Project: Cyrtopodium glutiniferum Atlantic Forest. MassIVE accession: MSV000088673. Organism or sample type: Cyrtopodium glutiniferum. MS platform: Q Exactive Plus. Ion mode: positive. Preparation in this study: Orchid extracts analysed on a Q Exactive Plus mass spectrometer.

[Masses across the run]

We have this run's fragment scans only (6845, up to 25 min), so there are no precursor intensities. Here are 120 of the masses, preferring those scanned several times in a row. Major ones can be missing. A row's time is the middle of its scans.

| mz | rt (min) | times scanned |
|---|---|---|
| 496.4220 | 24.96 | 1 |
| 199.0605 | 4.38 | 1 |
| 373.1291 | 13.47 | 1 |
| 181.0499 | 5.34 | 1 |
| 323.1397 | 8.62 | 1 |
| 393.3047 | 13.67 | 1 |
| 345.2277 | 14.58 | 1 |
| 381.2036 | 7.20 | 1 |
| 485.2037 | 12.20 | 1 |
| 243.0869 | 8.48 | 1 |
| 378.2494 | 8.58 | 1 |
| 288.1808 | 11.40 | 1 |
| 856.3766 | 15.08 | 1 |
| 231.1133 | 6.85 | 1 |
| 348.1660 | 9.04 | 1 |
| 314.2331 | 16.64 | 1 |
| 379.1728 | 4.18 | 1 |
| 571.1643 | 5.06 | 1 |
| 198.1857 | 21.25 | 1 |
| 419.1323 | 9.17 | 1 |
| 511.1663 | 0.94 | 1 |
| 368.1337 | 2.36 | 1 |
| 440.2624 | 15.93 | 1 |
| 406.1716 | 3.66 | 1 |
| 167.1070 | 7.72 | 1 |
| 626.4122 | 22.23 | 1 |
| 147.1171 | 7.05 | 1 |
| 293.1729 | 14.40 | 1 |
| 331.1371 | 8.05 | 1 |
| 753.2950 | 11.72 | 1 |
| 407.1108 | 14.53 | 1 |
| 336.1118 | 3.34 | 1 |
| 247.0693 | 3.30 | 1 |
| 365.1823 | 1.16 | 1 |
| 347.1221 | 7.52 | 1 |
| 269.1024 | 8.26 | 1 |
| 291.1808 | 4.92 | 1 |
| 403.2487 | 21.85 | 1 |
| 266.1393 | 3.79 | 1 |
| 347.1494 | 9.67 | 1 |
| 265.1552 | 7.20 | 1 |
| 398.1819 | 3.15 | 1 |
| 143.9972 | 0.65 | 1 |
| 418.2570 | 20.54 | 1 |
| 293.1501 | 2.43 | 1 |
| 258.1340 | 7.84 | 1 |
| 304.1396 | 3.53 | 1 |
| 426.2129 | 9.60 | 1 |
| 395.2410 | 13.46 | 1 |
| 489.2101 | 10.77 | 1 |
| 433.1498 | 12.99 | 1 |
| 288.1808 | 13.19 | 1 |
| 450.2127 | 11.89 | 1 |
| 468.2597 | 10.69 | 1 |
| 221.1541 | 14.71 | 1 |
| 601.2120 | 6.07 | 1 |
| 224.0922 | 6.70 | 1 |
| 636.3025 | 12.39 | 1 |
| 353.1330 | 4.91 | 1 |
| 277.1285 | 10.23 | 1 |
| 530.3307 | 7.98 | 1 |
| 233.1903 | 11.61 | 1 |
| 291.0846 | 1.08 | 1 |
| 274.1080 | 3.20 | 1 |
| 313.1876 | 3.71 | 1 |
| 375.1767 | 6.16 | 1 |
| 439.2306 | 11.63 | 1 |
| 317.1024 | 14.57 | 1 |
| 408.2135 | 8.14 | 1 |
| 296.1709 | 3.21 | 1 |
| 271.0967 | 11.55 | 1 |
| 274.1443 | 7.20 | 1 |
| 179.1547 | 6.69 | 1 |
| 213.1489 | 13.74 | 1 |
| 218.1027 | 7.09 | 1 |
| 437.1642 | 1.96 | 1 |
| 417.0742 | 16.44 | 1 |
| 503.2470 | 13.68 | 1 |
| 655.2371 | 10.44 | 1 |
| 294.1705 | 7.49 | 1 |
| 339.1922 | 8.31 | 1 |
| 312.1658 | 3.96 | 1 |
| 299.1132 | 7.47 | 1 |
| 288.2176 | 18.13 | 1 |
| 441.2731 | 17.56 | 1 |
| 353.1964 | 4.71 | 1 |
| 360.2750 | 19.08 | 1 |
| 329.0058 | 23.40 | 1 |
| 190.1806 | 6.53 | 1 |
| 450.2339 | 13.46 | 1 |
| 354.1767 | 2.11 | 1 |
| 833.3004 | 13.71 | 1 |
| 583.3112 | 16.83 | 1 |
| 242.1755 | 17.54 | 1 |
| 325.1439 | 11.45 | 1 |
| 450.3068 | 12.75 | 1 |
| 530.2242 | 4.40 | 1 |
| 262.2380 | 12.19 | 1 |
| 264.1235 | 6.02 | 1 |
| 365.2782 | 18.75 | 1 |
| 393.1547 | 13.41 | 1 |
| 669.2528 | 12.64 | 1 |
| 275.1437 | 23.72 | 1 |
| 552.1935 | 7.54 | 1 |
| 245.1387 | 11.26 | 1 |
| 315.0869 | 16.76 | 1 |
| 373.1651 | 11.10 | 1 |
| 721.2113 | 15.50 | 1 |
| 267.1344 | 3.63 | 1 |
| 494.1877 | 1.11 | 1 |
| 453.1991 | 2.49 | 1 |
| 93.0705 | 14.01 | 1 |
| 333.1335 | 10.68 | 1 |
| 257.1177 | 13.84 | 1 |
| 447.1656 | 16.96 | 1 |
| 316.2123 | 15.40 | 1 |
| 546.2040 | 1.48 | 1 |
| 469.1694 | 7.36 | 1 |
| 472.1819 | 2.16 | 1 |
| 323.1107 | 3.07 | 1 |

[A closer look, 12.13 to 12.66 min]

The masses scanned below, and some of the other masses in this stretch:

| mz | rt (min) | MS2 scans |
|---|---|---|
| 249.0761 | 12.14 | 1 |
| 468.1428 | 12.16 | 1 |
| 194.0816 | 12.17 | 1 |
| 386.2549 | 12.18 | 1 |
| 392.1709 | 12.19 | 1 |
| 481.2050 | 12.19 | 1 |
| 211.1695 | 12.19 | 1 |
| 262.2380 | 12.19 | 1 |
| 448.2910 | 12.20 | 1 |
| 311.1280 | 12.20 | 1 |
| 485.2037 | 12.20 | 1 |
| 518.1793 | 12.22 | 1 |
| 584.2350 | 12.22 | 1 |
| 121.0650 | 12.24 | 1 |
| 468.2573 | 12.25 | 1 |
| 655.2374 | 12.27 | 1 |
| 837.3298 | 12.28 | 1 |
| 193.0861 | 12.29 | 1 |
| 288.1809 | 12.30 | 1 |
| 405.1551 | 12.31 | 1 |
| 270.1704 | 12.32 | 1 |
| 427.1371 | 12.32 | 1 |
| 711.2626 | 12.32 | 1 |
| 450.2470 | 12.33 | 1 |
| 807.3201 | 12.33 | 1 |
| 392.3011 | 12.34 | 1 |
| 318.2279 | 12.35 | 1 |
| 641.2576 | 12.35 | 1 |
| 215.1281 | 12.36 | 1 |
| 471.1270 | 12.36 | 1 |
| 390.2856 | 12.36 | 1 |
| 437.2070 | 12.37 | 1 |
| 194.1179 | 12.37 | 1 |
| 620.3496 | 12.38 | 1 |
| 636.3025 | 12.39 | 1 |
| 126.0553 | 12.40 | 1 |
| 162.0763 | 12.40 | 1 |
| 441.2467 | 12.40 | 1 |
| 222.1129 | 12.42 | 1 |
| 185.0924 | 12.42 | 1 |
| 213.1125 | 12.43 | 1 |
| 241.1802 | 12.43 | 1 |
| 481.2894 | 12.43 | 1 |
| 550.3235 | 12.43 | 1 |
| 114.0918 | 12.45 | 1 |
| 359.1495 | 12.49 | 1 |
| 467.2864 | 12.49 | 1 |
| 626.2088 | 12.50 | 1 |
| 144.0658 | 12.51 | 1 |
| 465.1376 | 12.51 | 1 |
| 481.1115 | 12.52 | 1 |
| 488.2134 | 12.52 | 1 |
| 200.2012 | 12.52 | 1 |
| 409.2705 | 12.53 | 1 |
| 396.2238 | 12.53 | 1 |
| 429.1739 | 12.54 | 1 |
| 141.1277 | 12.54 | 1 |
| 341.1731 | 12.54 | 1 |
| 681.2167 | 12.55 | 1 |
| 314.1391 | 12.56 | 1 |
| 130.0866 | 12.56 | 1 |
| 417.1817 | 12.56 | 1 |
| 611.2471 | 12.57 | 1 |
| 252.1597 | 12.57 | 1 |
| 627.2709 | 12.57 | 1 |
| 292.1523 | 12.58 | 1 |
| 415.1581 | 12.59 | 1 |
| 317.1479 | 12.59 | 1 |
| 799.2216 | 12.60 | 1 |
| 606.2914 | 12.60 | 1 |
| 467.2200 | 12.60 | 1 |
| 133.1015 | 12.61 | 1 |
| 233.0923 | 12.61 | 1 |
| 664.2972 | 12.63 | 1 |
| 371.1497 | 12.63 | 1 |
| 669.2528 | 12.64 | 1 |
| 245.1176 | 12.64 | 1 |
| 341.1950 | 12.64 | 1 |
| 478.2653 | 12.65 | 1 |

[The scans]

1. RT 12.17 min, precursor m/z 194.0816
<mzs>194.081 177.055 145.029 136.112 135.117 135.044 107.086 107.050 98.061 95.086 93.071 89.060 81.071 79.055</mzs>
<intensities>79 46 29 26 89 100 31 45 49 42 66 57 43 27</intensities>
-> The ion is C10H12NO3+.
Assigned peaks: m/z 79.055 C6H7+ loss of C4H5NO3; m/z 81.071 C6H9+ loss of C4H3NO3; m/z 89.060 C4H9O2+ loss of C6H3NO; m/z 93.071 C7H9+ loss of C3H3NO3; m/z 95.086 C7H11+ loss of C3HNO3; m/z 98.061 C5H8NO+ loss of C5H4O2; m/z 107.050 C7H7O+ loss of C3H5NO2; m/z 107.086 C8H11+ loss of C2HNO3; m/z 135.044 C8H7O2+ loss of C2H5NO; m/z 145.029 C9H5O2+; m/z 177.055 C10H9O3+ loss of NH3; m/z 194.081 C10H12NO3+ precursor

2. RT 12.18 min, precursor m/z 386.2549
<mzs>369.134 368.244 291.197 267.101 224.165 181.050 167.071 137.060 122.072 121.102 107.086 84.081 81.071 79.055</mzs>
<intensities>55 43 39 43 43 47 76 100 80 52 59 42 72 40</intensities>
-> Small ions: 122.072 C6H8N3+, 121.102 C9H13+, 107.086 C8H11+, 84.081 C5H10N+, 81.071 C6H9+, 79.055 C6H7+. No confident formula. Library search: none.

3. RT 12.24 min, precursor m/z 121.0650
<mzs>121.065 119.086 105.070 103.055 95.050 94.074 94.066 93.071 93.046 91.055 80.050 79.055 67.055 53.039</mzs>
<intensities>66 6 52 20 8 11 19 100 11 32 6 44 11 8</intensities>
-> The ion is C8H9O+. May be an in-source fragment.
Assigned peaks: m/z 53.039 C4H5+ loss of C4H4O; m/z 67.055 C5H7+ loss of C3H2O; m/z 79.055 C6H7+ loss of C2H2O; m/z 91.055 C7H7+ loss of CH2O; m/z 93.071 C7H9+ loss of CO; m/z 95.050 C6H7O+ loss of C2H2; m/z 103.055 C8H7+ loss of H2O; m/z 121.065 C8H9O+ precursor

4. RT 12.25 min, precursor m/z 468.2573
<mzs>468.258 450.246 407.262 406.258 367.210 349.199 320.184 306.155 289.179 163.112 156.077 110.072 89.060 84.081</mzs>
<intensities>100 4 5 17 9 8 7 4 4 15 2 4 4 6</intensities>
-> Small ions: 163.112 C11H15O+, 156.077 C6H10N3O2+, 110.072 C5H8N3+, 89.060 C4H9O2+, 84.081 C5H10N+. No confident formula. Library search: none.

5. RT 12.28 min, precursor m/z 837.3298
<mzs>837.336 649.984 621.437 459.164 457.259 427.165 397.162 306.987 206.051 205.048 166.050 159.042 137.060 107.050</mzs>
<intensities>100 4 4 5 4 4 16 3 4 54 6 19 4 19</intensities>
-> Small ions: 166.050 C8H8NO3+, 107.050 C7H7O+. No confident formula. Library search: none.

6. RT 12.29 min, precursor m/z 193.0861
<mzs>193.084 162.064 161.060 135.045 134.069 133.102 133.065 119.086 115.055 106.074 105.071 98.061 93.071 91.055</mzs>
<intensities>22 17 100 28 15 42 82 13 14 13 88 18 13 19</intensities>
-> The ion is C11H13O3+.
Assigned peaks: m/z 91.055 C7H7+ loss of C4H6O3; m/z 93.071 C7H9+ loss of C4H4O3; m/z 105.071 C8H9+ loss of C3H4O3; m/z 115.055 C9H7+ loss of C2H6O3; m/z 119.086 C9H11+ loss of C2H2O3; m/z 133.065 C9H9O+ loss of C2H4O2; m/z 135.045 C8H7O2+ loss of C3H6O; m/z 161.060 C10H9O2+ loss of CH4O

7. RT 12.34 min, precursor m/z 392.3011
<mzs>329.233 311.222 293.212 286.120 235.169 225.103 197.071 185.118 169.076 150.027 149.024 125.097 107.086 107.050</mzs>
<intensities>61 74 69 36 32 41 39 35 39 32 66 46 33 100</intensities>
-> Tentative composition C20H42NO6+.

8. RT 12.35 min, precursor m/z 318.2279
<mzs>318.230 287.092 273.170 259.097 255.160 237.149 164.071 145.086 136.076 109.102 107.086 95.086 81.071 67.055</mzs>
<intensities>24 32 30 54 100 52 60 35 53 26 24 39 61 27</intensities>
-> Precursor loses C2H7N to 273.170. Formula candidates: C16H32NO5+ 0.73. Under C16H32NO5+: fragment formulas: 273.170 C14H25O5+, 255.160 C14H23O4+, 237.149 C14H21O3+, 164.071 C9H10NO2+, 145.086 C7H13O3+, 136.076 C8H10NO+, 109.102 C8H13+, 107.086 C8H11+, 95.086 C7H11+, 81.071 C6H9+, 67.055 C5H7+. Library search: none.

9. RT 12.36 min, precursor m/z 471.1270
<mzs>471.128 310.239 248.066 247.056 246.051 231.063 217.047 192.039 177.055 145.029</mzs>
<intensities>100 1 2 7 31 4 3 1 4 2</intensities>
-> Ion C22H24NaO10+, likely [M+Na]+ of C22H24O10; structure open.
Assigned peaks: m/z 145.029 C9H5O2+; m/z 177.055 C10H9O3+; m/z 246.051 C11H11NaO5+•; m/z 471.128 C22H24NaO10+ precursor

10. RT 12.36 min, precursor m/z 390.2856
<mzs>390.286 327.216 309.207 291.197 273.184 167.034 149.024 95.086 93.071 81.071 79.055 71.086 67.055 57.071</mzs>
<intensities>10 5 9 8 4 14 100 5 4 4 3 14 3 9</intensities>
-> Tentative composition C20H40NO6+. Another ion of the same compound would help confirm this.
Assigned peaks: m/z 57.071 C4H9+; m/z 71.086 C5H11+; m/z 81.071 C6H9+; m/z 93.071 C7H9+; m/z 95.086 C7H11+; m/z 149.024 C8H5O3+; m/z 167.034 C8H7O4+; m/z 291.197 C18H27O3+; m/z 309.207 C18H29O4+; m/z 390.286 C20H40NO6+ precursor

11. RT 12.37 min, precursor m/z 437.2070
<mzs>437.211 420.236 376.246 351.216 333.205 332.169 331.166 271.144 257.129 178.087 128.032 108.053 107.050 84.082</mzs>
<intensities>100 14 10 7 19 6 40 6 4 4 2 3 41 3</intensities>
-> Small ions: 107.050 C7H7O+, 84.082 C5H10N+. No confident formula. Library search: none.

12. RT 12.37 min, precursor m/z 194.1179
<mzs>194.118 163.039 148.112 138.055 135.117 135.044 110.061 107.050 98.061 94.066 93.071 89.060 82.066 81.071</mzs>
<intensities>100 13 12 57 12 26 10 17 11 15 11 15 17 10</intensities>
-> Ion C11H16NO2+, likely [M+H]+ of C11H15NO2; structure open.
Assigned peaks: m/z 81.071 C6H9+ loss of C5H7NO2; m/z 82.066 C5H8N+ loss of C6H8O2; m/z 93.071 C7H9+ loss of C4H7NO2; m/z 94.066 C6H8N+ loss of C5H8O2; m/z 98.061 C5H8NO+ loss of C6H8O; m/z 107.050 C7H7O+ loss of C4H9NO; m/z 110.061 C6H8NO+ loss of C5H8O; m/z 135.044 C8H7O2+ loss of C3H9N; m/z 135.117 C10H15+ loss of CHNO2; m/z 138.055 C7H8NO2+ loss of C4H8; m/z 148.112 C10H14N+ loss of CH2O2; m/z 194.118 C11H16NO2+ precursor
Possible structures for C11H15NO2 [M+H]+ (probability): Butyl 4-aminobenzoate, CCCCOC(=O)c1ccc(N)cc1 12%; Isobutamben, CC(C)COC(=O)c1ccc(N)cc1 4%; Tert-butyl 3-aminobenzoate, CC(C)(C)OC(=O)c1cccc(N)c1 3%; tert-butyl 4-aminobenzoate, CC(C)(C)OC(=O)c1ccc(N)cc1 3%; none of these 78%

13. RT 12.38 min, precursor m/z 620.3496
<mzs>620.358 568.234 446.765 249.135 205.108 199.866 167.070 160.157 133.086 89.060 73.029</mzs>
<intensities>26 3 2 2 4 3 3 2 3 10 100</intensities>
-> Ion C26H54NO15+, likely [M+NH4]+ of C26H50O15; structure open. Class: Carboxylic acids and derivatives.
Assigned peaks: m/z 73.029 C3H5O2+; m/z 89.060 C4H9O2+; m/z 205.108 C9H17O5+; m/z 620.358 C26H54NO15+ precursor
Possible structures for C26H50O15 [M+NH4]+ (probability): O=C(O)CCOCCOCCOCCOCCOCCOCCOCCOCCOCCOCCOCCC(=O)O 47%; none of these 53%

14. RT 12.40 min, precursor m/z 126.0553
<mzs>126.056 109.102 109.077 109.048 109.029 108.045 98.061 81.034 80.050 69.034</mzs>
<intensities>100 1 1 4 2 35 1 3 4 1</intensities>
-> The ion is C6H8NO2+.
Assigned peaks: m/z 80.050 C5H6N+ loss of CH2O2; m/z 81.034 C5H5O+ loss of CH3NO; m/z 108.045 C6H6NO+ loss of H2O; m/z 109.029 C6H5O2+ loss of NH3; m/z 126.056 C6H8NO2+ precursor

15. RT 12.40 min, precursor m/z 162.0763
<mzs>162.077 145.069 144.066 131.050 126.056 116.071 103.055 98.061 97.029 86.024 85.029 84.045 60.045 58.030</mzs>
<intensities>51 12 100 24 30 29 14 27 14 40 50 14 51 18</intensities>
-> The ion is C6H12NO4+.
Assigned peaks: m/z 58.030 C2H4NO+ loss of C4H8O3; m/z 60.045 C2H6NO+ loss of C4H6O3; m/z 84.045 C4H6NO+ loss of C2H6O3; m/z 85.029 C4H5O2+ loss of C2H7NO2; m/z 86.024 C3H4NO2+ loss of C3H8O2; m/z 97.029 C5H5O2+; m/z 98.061 C5H8NO+ loss of CH2O2 + H2O; m/z 116.071 C5H10NO2+ loss of CH2O2; m/z 126.056 C6H8NO2+ loss of 2 H2O; m/z 144.066 C6H10NO3+ loss of H2O; m/z 162.077 C6H12NO4+ precursor
Possible structures (probability): 2-amino-3,4,5,6-tetrahydroxyhexanal, NC(C=O)C(O)C(O)C(O)CO as [M+H-H2O]+ 11%; Glucosamine, NC1C(O)OC(CO)C(O)C1O as [M+H-H2O]+ 5%; 3-amino-2,3-dideoxy-scyllo-inosose, NC1CC(=O)C(O)C(O)C1O as [M+H]+ 3%; none of these 81%

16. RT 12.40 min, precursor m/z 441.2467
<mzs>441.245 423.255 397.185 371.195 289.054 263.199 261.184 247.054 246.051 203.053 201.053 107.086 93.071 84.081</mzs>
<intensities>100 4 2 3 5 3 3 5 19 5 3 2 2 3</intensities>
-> Precursor loses C6H12O6 to 261.184. Small ions: 107.086 C8H11+, 93.071 C7H9+, 84.081 C5H10N+. No confident formula. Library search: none.

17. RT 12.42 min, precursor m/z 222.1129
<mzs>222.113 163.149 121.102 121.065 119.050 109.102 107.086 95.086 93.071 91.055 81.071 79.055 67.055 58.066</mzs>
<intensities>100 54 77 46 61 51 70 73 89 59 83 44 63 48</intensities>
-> The ion is C12H16NO3+.
Assigned peaks: m/z 58.066 C3H8N+ loss of C9H8O3; m/z 67.055 C5H7+ loss of C7H9NO3; m/z 79.055 C6H7+ loss of C6H9NO3; m/z 81.071 C6H9+ loss of C6H7NO3; m/z 91.055 C7H7+ loss of C5H9NO3; m/z 93.071 C7H9+ loss of C5H7NO3; m/z 95.086 C7H11+ loss of C5H5NO3; m/z 107.086 C8H11+ loss of C4H5NO3; m/z 109.102 C8H13+ loss of C4H3NO3; m/z 119.050 C8H7O+ loss of C4H9NO2; m/z 121.065 C8H9O+ loss of C4H7NO2; m/z 121.102 C9H13+ loss of C3H3NO3; m/z 222.113 C12H16NO3+ precursor

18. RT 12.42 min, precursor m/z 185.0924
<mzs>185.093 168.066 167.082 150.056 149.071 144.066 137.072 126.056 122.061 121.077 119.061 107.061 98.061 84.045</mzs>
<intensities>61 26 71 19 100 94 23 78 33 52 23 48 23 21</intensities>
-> The ion is C8H13N2O3+.
Assigned peaks: m/z 84.045 C4H6NO+ loss of C4H7NO2; m/z 98.061 C5H8NO+ loss of C3H5NO2; m/z 107.061 C6H7N2+ loss of C2H6O3; m/z 119.061 C7H7N2+; m/z 121.077 C7H9N2+ loss of CH2O2 + H2O; m/z 122.061 C7H8NO+ loss of CH5NO2; m/z 126.056 C6H8NO2+ loss of C2H5NO; m/z 137.072 C7H9N2O+ loss of CH4O2; m/z 144.066 C6H10NO3+ loss of C2H3N; m/z 149.071 C8H9N2O+ loss of 2 H2O; m/z 150.056 C8H8NO2+ loss of H2O + NH3; m/z 167.082 C8H11N2O2+ loss of H2O; m/z 168.066 C8H10NO3+ loss of NH3; m/z 185.093 C8H13N2O3+ precursor

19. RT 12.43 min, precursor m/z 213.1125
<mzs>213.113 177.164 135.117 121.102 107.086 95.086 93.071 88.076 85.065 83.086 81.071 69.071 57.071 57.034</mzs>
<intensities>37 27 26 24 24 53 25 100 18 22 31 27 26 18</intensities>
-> Precursor loses C5H8O4 to 81.071. Small ions: 135.117 C10H15+, 121.102 C9H13+, 107.086 C8H11+, 95.086 C7H11+, 93.071 C7H9+, 88.076 C4H10NO+, 85.065 C5H9O+, 83.086 C6H11+, 81.071 C6H9+, 69.071 C5H9+. No confident formula. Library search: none.

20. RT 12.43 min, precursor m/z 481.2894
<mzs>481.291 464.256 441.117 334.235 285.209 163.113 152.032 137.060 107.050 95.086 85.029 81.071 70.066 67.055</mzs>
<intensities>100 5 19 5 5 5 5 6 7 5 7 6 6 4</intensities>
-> Ion C23H42N2NaO7+, likely [M+Na]+ of C23H42N2O7; structure open. This scan alone may not settle the call.
Assigned peaks: m/z 67.055 C5H7+; m/z 70.066 C4H8N+; m/z 81.071 C6H9+; m/z 85.029 C4H5O2+; m/z 95.086 C7H11+; m/z 107.050 C7H7O+; m/z 137.060 C8H9O2+; m/z 152.032 C5H7NNaO3+; m/z 163.113 C11H15O+; m/z 481.291 C23H42N2NaO7+ precursor

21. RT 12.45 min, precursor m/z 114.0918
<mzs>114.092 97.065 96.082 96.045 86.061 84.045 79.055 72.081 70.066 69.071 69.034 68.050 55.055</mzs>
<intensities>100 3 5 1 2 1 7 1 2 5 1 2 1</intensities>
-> The ion is C6H12NO+.
Assigned peaks: m/z 55.055 C4H7+ loss of C2H5NO; m/z 68.050 C4H6N+ loss of C2H6O; m/z 69.034 C4H5O+ loss of C2H7N; m/z 69.071 C5H9+ loss of CH3NO; m/z 70.066 C4H8N+ loss of C2H4O; m/z 72.081 C4H10N+ loss of C2H2O; m/z 79.055 C6H7+ loss of H2O + NH3; m/z 84.045 C4H6NO+ loss of C2H6; m/z 86.061 C4H8NO+ loss of C2H4; m/z 96.082 C6H10N+ loss of H2O; m/z 97.065 C6H9O+ loss of NH3; m/z 114.092 C6H12NO+ precursor

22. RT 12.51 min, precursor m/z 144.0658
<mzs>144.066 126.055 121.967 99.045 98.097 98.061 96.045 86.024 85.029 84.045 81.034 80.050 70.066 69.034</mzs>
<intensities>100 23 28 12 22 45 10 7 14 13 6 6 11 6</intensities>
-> The ion is C6H10NO3+.
Assigned peaks: m/z 69.034 C4H5O+ loss of C2H5NO2; m/z 70.066 C4H8N+ loss of C2H2O3; m/z 80.050 C5H6N+ loss of CH2O2 + H2O; m/z 81.034 C5H5O+ loss of CH5NO2; m/z 84.045 C4H6NO+ loss of C2H4O2; m/z 85.029 C4H5O2+ loss of C2H5NO; m/z 86.024 C3H4NO2+ loss of C3H6O; m/z 96.045 C5H6NO+ loss of CH4O2; m/z 98.061 C5H8NO+ loss of CH2O2; m/z 99.045 C5H7O2+ loss of CH3NO; m/z 126.055 C6H8NO2+ loss of H2O; m/z 144.066 C6H10NO3+ precursor

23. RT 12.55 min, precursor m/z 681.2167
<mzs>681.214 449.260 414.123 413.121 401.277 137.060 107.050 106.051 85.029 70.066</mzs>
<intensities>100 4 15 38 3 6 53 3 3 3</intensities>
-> Small ions: 107.050 C7H7O+, 106.051 C3H8NO3+, 85.029 C4H5O2+, 70.066 C4H8N+. No confident formula. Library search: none.

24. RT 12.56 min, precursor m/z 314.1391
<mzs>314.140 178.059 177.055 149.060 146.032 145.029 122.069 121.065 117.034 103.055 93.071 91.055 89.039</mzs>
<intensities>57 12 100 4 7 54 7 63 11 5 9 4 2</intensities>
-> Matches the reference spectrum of feruloyltyramine. Formula C18H19NO4, ion [M+H]+, structure COc1cc(C=CC(=O)NCCc2ccc(O)cc2)ccc1O.
Assigned peaks: m/z 89.039 C7H5+; m/z 91.055 C7H7+ benzyl/tropylium; m/z 93.071 C7H9+; m/z 103.055 C8H7+; m/z 117.034 C8H5O+ loss of C10H15NO3; m/z 121.065 C8H9O+ (piece *CCc1ccc(O)cc1); m/z 145.029 C9H5O2+ loss of C9H15NO2; m/z 149.060 C9H9O2+ (piece *C=Cc1ccc(O)c(OC)c1); m/z 177.055 C10H9O3+ feruloyl acylium; m/z 314.140 C18H20NO4+ precursor

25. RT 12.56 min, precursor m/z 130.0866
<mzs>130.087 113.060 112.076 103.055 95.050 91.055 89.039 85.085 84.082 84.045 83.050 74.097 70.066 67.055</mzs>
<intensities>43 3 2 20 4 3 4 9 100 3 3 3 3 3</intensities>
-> Ion C6H12NO2+, likely [M+H]+ of C6H11NO2; structure open.
Assigned peaks: m/z 84.082 C5H10N+ loss of CH2O2; m/z 130.087 C6H12NO2+ precursor

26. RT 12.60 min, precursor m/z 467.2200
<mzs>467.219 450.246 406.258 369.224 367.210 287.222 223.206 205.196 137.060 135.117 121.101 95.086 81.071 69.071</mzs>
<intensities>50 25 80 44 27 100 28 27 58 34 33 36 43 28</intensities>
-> Small ions: 135.117 C10H15+, 121.101 C9H13+, 95.086 C7H11+, 81.071 C6H9+, 69.071 C5H9+. No confident formula. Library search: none.

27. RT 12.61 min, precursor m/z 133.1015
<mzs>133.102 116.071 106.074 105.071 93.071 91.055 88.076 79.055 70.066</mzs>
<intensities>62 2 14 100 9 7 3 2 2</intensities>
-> The ion is C10H13+.
Assigned peaks: m/z 91.055 C7H7+ loss of C3H6; m/z 93.071 C7H9+ loss of C3H4; m/z 105.071 C8H9+ loss of C2H4; m/z 133.102 C10H13+ precursor

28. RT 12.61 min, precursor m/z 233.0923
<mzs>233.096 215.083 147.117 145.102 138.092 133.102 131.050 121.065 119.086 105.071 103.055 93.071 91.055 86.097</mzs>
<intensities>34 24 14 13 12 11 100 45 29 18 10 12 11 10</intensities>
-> Tentative composition C12H13N2O3+.
Assigned peaks: m/z 91.055 C7H7+ loss of C5H6N2O3; m/z 93.071 C7H9+ loss of C5H4N2O3; m/z 103.055 C8H7+ loss of C4H6N2O3; m/z 105.071 C8H9+ loss of C4H4N2O3; m/z 119.086 C9H11+ loss of C3H2N2O3; m/z 121.065 C8H9O+ loss of C4H4N2O2; m/z 131.050 C9H7O+ loss of C3H6N2O2; m/z 133.102 C10H13+ loss of C2N2O3; m/z 145.102 C11H13+ loss of CN2O3; m/z 215.083 C12H11N2O2+ loss of H2O; m/z 233.096 C12H13N2O3+ precursor

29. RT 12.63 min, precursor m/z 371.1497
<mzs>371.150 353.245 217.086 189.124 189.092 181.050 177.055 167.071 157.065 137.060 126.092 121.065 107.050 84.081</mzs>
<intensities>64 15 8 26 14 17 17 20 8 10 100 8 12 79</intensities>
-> Small ions: 157.065 C11H9O+, 126.092 C7H12NO+, 107.050 C7H7O+, 84.081 C5H10N+. No confident formula. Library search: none.

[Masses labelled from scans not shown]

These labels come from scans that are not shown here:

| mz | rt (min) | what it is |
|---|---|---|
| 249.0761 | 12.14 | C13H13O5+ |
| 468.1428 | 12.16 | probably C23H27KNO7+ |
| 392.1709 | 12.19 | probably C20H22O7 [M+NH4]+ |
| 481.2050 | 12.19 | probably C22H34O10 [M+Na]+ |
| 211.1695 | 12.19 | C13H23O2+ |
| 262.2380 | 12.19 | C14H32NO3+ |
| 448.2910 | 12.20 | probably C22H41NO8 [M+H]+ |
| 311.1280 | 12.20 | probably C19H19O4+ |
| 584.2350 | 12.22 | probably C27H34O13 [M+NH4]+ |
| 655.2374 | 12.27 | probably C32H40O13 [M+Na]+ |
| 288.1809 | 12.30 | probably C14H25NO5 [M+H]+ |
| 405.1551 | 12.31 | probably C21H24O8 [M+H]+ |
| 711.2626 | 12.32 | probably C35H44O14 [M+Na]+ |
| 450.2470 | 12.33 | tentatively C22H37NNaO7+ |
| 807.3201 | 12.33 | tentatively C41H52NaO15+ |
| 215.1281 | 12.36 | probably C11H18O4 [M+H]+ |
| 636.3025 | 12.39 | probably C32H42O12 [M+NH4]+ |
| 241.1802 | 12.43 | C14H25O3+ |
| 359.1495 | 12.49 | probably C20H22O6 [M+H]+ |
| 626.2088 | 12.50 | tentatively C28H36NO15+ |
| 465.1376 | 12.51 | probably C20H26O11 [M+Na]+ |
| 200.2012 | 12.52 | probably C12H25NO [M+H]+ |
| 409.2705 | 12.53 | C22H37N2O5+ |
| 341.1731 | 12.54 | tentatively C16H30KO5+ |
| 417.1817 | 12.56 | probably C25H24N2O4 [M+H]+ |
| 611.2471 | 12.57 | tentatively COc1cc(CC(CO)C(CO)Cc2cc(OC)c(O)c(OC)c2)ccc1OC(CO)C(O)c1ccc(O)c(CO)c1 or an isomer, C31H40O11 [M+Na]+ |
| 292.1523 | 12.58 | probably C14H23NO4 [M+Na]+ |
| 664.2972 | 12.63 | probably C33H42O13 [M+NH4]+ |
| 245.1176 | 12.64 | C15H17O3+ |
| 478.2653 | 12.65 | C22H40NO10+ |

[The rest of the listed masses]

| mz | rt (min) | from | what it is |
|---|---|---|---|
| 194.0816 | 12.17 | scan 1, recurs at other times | C10H12NO3+ (perhaps background, or a peak's tail) |
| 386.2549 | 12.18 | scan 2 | unknown |
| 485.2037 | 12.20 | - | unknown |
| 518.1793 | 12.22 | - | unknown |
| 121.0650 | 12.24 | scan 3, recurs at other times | C8H9O+ (perhaps background, or a peak's tail) |
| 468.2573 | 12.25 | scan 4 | unknown |
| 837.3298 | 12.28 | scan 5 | unknown |
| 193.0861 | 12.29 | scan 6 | C11H13O3+ |
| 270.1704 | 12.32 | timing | probably [M+H-H2O]+ of the molecule that gives 288.1809 (C14H25NO5) |
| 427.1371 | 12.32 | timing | probably [M+Na]+ of the molecule that gives 405.1551 (C21H24O8) |
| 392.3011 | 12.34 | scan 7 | tentatively C20H42NO6+ |
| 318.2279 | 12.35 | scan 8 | unknown |
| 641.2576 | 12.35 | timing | probably [M+Na]+ of the molecule that gives 636.3025 (C32H42O12) |
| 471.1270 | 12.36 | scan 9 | probably C22H24O10 [M+Na]+ |
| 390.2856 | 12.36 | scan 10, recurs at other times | tentatively C20H40NO6+ (perhaps background, or a peak's tail) |
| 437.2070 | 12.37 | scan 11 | unknown |
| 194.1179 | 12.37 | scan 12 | probably C11H15NO2 [M+H]+ |
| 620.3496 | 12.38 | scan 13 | probably C26H50O15 [M+NH4]+ |
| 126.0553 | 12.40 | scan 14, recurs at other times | C6H8NO2+ (perhaps background, or a peak's tail) |
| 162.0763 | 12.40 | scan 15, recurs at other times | C6H12NO4+ (perhaps background, or a peak's tail) |
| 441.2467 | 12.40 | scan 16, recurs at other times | unknown (perhaps background, or a peak's tail) |
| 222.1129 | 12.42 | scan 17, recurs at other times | C12H16NO3+ (perhaps background, or a peak's tail) |
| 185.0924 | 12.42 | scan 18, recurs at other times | C8H13N2O3+ (perhaps background, or a peak's tail) |
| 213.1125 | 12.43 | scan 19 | unknown |
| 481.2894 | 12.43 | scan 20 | probably C23H42N2O7 [M+Na]+ |
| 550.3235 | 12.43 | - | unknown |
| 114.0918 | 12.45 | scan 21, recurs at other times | C6H12NO+ (perhaps background, or a peak's tail) |
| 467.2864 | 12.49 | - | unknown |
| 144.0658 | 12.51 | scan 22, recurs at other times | C6H10NO3+ (perhaps background, or a peak's tail) |
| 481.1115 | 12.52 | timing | probably [M+K]+ of the molecule that gives 465.1376 (C20H26O11) |
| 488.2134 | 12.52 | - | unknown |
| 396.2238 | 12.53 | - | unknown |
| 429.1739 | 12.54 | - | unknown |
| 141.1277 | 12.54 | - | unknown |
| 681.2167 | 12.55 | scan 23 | unknown |
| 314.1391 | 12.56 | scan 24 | putatively feruloyltyramine, C18H19NO4 [M+H]+ |
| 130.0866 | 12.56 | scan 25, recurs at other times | probably C6H11NO2 [M+H]+ (perhaps background, or a peak's tail) |
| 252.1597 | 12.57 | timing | probably [M+H-H2O]+ of the molecule that gives 292.1523 (C14H23NO4) |
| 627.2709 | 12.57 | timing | probably [2M+H]+ of the molecule that gives 314.1391 (putatively feruloyltyramine) |
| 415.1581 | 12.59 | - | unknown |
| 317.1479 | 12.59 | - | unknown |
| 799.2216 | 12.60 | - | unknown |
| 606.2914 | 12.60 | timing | probably [M+NH4]+ of the molecule that gives 611.2471 (C31H40O11) |
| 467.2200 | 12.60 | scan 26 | unknown |
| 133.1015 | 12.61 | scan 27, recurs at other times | C10H13+ (perhaps background, or a peak's tail) |
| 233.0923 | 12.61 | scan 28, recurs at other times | tentatively C12H13N2O3+ (perhaps background, or a peak's tail) |
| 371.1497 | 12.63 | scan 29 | unknown |
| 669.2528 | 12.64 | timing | probably [M+Na]+ of the molecule that gives 664.2972 (C33H42O13) |
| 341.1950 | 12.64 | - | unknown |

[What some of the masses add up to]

- At 12.30 min, 2 masses probably come from one molecule, C14H25NO5: 288.1809 [M+H]+ and 270.1704 [M+H-H2O]+.
- At 12.31 min, 2 masses probably come from one molecule, C21H24O8: 405.1551 [M+H]+ and 427.1371 [M+Na]+.
- At 12.39 min, 2 masses probably come from one molecule, C32H42O12: 636.3025 [M+NH4]+ and 641.2576 [M+Na]+.
- At 12.51 min, 2 masses probably come from one molecule, C20H26O11: 465.1376 [M+Na]+ and 481.1115 [M+K]+.
- At 12.56 min, 2 masses probably come from one molecule, putatively feruloyltyramine (C18H19NO4): 314.1391 [M+H]+ and 627.2709 [2M+H]+.
- At 12.57 min, 2 masses probably come from one molecule, tentatively COc1cc(CC(CO)C(CO)Cc2cc(OC)c(O)c(OC)c2)ccc1OC(CO)C(O)c1ccc(O)c(CO)c1 or an isomer (C31H40O11): 611.2471 [M+Na]+ and 606.2914 [M+NH4]+.
- At 12.58 min, 2 masses probably come from one molecule, C14H23NO4: 292.1523 [M+Na]+ and 252.1597 [M+H-H2O]+.
- At 12.63 min, 2 masses probably come from one molecule, C33H42O13: 664.2972 [M+NH4]+ and 669.2528 [M+Na]+.